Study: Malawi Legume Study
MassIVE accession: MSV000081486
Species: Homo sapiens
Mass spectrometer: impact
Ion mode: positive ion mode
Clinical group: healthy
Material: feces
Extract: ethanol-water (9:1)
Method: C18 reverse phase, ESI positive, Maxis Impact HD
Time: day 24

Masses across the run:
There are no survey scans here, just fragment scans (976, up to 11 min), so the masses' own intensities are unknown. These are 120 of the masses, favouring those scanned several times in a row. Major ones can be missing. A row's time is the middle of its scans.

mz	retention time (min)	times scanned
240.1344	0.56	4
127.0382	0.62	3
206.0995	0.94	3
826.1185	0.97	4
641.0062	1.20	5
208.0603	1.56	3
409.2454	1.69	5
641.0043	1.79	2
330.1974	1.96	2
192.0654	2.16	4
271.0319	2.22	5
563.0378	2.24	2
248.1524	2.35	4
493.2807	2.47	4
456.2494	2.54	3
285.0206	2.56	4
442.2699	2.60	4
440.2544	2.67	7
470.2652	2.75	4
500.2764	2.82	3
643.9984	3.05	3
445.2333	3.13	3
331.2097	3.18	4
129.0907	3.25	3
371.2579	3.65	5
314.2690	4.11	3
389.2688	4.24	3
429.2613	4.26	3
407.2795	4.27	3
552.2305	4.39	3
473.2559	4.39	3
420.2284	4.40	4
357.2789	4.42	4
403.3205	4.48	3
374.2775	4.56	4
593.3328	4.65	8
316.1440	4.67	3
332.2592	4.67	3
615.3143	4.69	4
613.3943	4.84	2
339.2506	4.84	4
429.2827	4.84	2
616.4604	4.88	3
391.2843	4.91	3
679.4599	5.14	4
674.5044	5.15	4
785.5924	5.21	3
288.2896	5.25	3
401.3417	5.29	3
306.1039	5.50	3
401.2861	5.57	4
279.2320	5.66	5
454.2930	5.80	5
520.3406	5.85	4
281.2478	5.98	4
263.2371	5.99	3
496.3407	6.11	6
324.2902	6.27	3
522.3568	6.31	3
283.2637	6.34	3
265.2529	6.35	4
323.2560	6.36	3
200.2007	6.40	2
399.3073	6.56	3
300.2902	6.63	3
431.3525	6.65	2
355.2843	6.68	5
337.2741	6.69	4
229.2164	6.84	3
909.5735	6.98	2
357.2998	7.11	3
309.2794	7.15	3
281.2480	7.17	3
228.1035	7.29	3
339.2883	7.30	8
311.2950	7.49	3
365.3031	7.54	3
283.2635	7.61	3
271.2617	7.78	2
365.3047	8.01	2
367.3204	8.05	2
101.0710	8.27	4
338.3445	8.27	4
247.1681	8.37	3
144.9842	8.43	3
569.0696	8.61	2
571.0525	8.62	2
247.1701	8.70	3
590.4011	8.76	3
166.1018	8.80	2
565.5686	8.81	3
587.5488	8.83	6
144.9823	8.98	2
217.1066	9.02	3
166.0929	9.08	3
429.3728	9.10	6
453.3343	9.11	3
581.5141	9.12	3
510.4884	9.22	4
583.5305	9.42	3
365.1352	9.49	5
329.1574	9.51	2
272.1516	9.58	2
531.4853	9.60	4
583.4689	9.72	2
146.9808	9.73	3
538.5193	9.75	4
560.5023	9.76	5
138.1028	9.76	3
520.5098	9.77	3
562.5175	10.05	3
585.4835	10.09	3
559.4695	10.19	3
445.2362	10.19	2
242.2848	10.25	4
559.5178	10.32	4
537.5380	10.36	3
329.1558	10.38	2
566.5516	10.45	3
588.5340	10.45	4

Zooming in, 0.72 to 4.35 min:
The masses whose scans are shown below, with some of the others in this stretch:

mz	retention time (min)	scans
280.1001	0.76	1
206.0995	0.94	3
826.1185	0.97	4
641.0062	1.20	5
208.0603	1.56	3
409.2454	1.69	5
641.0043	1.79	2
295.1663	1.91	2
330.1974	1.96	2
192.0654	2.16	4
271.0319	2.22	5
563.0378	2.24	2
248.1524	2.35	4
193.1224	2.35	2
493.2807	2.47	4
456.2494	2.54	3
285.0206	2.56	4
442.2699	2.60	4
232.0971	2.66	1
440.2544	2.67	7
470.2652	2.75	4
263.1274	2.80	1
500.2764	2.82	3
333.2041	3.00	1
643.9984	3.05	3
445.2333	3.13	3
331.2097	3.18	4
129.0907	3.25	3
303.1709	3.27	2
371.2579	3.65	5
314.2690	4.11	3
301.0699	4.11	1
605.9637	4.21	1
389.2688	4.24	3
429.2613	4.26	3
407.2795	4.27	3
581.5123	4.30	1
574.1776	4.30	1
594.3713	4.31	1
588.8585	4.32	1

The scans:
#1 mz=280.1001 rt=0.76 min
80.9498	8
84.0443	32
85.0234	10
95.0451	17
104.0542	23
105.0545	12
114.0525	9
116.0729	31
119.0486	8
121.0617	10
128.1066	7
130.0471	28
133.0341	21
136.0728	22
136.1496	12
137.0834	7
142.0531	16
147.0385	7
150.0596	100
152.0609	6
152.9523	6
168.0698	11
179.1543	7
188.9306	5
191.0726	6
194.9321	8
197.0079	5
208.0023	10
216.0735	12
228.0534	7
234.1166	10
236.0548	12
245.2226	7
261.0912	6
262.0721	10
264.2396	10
Low-mass fragments fit 105.0545 C4H9O3+, 84.0443 C4H6NO+. Often a marker: 84.0443 (glutamate or glutamine fragment); isomers are possible.

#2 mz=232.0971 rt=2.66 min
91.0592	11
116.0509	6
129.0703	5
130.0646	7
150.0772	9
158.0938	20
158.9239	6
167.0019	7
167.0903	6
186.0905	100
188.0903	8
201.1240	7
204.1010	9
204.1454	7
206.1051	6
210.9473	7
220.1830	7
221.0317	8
Composition C13H14NO3+; not identified further. Estimated probability 0.92.
Peak formulas, by exact mass:
- m/z 129.0703 C10H9+
- m/z 130.0646 C9H8N+
- m/z 186.0905 C12H12NO+ (CH2O2 lost)
- m/z 204.1010 C12H14NO2+ (CO lost)

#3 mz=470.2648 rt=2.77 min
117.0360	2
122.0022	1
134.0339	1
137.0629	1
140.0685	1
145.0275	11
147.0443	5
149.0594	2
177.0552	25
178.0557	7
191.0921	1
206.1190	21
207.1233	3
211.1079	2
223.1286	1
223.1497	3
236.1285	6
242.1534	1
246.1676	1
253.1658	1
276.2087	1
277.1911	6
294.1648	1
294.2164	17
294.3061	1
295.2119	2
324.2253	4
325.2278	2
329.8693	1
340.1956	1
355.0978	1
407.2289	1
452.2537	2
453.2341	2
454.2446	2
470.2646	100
C26H36N3O5+; most likely C26H35N3O5 as [M+H]+. No structure assigned. Estimated probability 0.95.
Peak formulas, by exact mass:
- m/z 134.0339 C6H4N3O+
- m/z 147.0443 C9H7O2+
- m/z 149.0594 C9H9O2+
- m/z 177.0552 C10H9O3+
- m/z 191.0921 C8H15O5+
- m/z 206.1190 C12H16NO2+
- m/z 211.1079 C10H15N2O3+
- m/z 223.1286 C8H19N2O5+
- m/z 223.1497 C17H19+
- m/z 236.1285 C13H18NO3+
- m/z 242.1534 C16H20NO+
- m/z 277.1911 C16H25N2O2+
- m/z 294.2164 C16H28N3O2+
- m/z 452.2537 C26H34N3O4+ (H2O lost)
- m/z 470.2646 precursor

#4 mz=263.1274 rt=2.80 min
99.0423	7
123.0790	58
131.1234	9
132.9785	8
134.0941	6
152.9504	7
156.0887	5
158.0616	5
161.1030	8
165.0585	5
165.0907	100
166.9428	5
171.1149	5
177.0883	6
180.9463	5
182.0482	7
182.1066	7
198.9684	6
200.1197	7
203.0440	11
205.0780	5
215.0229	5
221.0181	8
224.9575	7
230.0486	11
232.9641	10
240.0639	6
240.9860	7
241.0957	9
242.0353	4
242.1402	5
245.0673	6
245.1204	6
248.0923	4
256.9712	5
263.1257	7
Tentative composition C15H19O4+. Estimated probability 0.70.
Peak formulas, by exact mass:
- m/z 165.0907 C10H13O2+ (C5H6O2 lost)
- m/z 263.1257 precursor

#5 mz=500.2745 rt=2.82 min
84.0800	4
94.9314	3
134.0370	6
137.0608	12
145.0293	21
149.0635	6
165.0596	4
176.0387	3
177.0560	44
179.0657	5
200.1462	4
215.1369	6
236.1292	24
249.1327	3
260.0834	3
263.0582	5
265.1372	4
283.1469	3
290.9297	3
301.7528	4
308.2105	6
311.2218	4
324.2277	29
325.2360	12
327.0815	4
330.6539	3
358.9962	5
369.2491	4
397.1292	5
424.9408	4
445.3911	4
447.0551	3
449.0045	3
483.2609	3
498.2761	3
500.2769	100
C27H38N3O6+; most likely C27H37N3O6 as [M+H]+. No structure assigned. Estimated probability 0.98.
Peak formulas, by exact mass:
- m/z 84.0800 C5H10N+
- m/z 137.0608 C8H9O2+
- m/z 145.0293 C9H5O2+
- m/z 177.0560 C10H9O3+
- m/z 179.0657 C5H11N2O5+
- m/z 236.1292 C13H18NO3+
- m/z 249.1327 C11H21O6+
- m/z 308.2105 C20H26N3+
- m/z 311.2218 C18H31O4+
- m/z 324.2277 C17H30N3O3+
- m/z 500.2769 precursor
Candidates for C27H37N3O6 [M+H]+, with the chance of each:
- COc1cc(C=CC(=O)NCCCCNCCCNC(=O)CCc2ccc(O)c(OC)c2)ccc1O (in silico), p=20%
- something else, p=80%

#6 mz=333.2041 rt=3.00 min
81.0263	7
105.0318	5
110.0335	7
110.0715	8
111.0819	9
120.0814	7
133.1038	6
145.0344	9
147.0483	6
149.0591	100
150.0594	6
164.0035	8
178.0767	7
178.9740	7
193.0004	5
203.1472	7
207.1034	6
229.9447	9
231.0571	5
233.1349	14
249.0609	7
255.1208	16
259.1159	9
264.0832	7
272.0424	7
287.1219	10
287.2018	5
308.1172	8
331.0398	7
C20H29O4+; most likely C20H28O4 as [M+H]+. No structure assigned. A better scan would help confirm this. Estimated probability 0.75.
Peak formulas, by exact mass:
- m/z 149.0591 C9H9O2+
- m/z 287.2018 C19H27O2+ (CH2O2 lost)
Candidates for C20H28O4 [M+H]+, with the chance of each:
- Marrubiin, CC1CC2OC(=O)C3(C)CCCC(C)(C23)C1(O)CCc1ccoc1, p=21%
- CC12CCC3C(CC1=O)(C2)C(=O)CC1C(C)(C(=O)O)CCCC13C, p=4%
- C=C1C(=O)C23CCC4C(C)(C(=O)O)CCCC4(C)C2CCC1(O)C3, p=4%
- something else, p=71%

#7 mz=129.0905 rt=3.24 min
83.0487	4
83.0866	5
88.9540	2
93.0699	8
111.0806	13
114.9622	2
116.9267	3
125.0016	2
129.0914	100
C7H13O2+; most likely C7H12O2 as [M+H]+. No structure assigned. Estimated probability 0.92.
Peak formulas, by exact mass:
- m/z 83.0487 C5H7O+ (C2H6O lost)
- m/z 83.0866 C6H11+ (CH2O2 lost)
- m/z 93.0699 C7H9+ (2 H2O lost)
- m/z 111.0806 C7H11O+ (H2O lost)
- m/z 129.0914 precursor
Candidates for C7H12O2 [M+H]+, with the chance of each:
- Cyclohexanecarboxylic acid, O=C(O)C1CCCCC1, p=16%
- Heptan-2,5-dione, CCC(=O)CCC(C)=O, p=3%
- something else, p=81%

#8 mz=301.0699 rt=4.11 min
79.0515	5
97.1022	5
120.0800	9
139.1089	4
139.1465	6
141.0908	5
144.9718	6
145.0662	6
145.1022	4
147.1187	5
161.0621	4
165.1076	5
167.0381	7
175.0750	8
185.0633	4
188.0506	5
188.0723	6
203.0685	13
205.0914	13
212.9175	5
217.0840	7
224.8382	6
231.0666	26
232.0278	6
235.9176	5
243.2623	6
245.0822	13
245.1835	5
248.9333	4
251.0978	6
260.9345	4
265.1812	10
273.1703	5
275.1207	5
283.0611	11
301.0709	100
Low-mass fragments fit 145.1022 C11H13+, 97.1022 C7H13+.

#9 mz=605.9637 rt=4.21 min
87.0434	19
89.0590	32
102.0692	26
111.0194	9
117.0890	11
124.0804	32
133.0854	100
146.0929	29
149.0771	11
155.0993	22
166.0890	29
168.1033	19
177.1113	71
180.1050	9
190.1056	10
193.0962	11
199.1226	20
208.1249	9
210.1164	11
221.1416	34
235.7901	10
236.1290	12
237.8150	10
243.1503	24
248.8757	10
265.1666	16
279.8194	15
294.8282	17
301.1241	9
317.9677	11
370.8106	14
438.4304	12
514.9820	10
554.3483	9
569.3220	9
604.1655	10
Low-mass fragments fit 168.1033 C9H14NO2+, 89.0590 C4H9O2+, 87.0434 C4H7O2+. Often a marker: 89.0590 (polyethylene glycol unit); isomers are possible.

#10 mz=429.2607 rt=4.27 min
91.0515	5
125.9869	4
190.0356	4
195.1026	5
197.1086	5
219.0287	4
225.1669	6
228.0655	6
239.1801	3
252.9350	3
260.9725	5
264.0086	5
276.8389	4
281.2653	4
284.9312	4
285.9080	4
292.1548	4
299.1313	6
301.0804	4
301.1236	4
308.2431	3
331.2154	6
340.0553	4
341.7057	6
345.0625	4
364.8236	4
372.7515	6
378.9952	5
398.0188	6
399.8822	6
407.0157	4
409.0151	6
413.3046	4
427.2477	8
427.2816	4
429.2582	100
Tentative composition C24H38NaO5+. A better scan would help confirm this.

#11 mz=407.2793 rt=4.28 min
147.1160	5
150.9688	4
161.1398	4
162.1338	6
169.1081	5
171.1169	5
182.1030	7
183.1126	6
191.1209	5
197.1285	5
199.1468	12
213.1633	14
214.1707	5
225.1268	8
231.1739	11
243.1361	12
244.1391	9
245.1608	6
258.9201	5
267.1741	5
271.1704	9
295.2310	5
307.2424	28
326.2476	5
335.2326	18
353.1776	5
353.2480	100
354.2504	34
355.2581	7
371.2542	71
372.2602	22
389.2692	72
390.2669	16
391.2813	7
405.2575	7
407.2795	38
Composition C24H39O5+; not identified further. A better scan would help confirm this. Estimated probability 0.98.
Peak formulas, by exact mass:
- m/z 147.1160 C11H15+
- m/z 171.1169 C13H15+
- m/z 199.1468 C15H19+
- m/z 213.1633 C16H21+
- m/z 231.1739 C16H23O+
- m/z 307.2424 C23H31+
- m/z 353.2480 C24H33O2+ (3 H2O lost)
- m/z 389.2692 C24H37O4+ (H2O lost)
- m/z 407.2795 precursor

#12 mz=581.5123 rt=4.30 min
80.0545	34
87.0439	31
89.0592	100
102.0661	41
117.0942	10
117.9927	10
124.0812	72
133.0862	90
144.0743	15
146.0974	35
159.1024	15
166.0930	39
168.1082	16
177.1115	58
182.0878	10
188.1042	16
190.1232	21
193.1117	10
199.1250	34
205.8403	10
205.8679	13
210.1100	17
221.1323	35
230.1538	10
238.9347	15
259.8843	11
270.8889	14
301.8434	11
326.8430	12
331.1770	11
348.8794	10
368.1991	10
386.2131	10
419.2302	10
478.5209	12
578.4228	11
Low-mass fragments fit 146.0974 C10H12N+, 89.0592 C4H9O2+, 87.0439 C4H7O2+. Often a marker: 89.0592 (polyethylene glycol unit); isomers are possible.

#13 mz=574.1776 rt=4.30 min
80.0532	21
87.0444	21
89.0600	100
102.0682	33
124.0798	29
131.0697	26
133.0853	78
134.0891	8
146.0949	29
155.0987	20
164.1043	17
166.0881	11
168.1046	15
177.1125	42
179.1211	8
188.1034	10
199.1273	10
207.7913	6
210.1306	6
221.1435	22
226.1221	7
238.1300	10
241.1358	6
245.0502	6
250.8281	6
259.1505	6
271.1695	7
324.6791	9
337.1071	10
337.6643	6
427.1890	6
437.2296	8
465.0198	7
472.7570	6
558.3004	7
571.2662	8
Low-mass fragments fit 89.0600 C4H9O2+, 87.0444 C4H7O2+. Often a marker: 89.0600 (polyethylene glycol unit); isomers are possible.

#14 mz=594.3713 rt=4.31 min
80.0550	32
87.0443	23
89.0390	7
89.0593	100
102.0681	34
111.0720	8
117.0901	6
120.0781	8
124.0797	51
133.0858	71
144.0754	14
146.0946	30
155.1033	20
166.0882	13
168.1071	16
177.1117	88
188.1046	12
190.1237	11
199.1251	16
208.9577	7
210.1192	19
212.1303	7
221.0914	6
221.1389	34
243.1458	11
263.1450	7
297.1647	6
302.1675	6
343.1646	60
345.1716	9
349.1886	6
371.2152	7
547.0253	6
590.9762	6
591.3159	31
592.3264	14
Low-mass fragments fit 89.0593 C4H9O2+, 89.0390 C7H5+, 87.0443 C4H7O2+. Often a marker: 89.0593 (polyethylene glycol unit); isomers are possible.

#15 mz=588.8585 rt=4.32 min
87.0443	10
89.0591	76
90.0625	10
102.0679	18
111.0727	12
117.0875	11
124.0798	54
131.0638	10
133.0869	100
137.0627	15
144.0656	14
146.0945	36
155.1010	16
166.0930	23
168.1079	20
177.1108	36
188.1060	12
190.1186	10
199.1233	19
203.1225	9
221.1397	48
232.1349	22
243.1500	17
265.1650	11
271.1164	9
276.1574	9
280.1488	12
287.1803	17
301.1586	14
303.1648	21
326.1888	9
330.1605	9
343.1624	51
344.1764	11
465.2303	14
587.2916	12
Low-mass fragments fit 144.0656 C6H10NO3+, 89.0591 C4H9O2+, 87.0443 C4H7O2+. Often a marker: 89.0591 (polyethylene glycol unit); isomers are possible.

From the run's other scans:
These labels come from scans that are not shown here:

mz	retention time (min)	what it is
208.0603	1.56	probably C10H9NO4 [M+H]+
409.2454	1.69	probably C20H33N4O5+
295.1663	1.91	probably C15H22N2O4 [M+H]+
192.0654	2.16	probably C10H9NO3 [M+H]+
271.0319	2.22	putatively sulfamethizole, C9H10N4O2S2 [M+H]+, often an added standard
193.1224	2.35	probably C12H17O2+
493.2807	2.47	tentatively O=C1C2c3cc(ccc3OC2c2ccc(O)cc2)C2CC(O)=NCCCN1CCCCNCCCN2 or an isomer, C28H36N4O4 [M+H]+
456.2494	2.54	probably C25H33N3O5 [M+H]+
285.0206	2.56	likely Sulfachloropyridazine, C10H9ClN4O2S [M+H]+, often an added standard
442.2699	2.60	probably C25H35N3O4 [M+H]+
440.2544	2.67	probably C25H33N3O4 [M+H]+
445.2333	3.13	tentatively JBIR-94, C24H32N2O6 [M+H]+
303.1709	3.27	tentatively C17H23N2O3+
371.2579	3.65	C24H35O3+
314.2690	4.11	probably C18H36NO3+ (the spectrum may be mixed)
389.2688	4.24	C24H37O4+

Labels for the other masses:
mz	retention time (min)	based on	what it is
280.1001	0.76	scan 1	unknown
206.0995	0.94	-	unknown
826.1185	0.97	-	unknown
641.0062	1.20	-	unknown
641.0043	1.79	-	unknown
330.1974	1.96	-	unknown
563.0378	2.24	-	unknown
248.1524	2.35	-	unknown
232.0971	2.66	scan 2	C13H14NO3+
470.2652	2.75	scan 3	probably C26H35N3O5 [M+H]+
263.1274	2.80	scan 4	tentatively C15H19O4+
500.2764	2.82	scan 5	probably C27H37N3O6 [M+H]+
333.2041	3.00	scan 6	probably C20H28O4 [M+H]+
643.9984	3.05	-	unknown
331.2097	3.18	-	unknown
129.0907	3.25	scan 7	probably C7H12O2 [M+H]+
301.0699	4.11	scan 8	unknown
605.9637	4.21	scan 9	unknown
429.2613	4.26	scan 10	tentatively C24H38NaO5+
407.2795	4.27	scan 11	probably C24H39O5+
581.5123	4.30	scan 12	unknown
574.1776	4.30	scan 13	unknown
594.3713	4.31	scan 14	unknown
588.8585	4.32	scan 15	unknown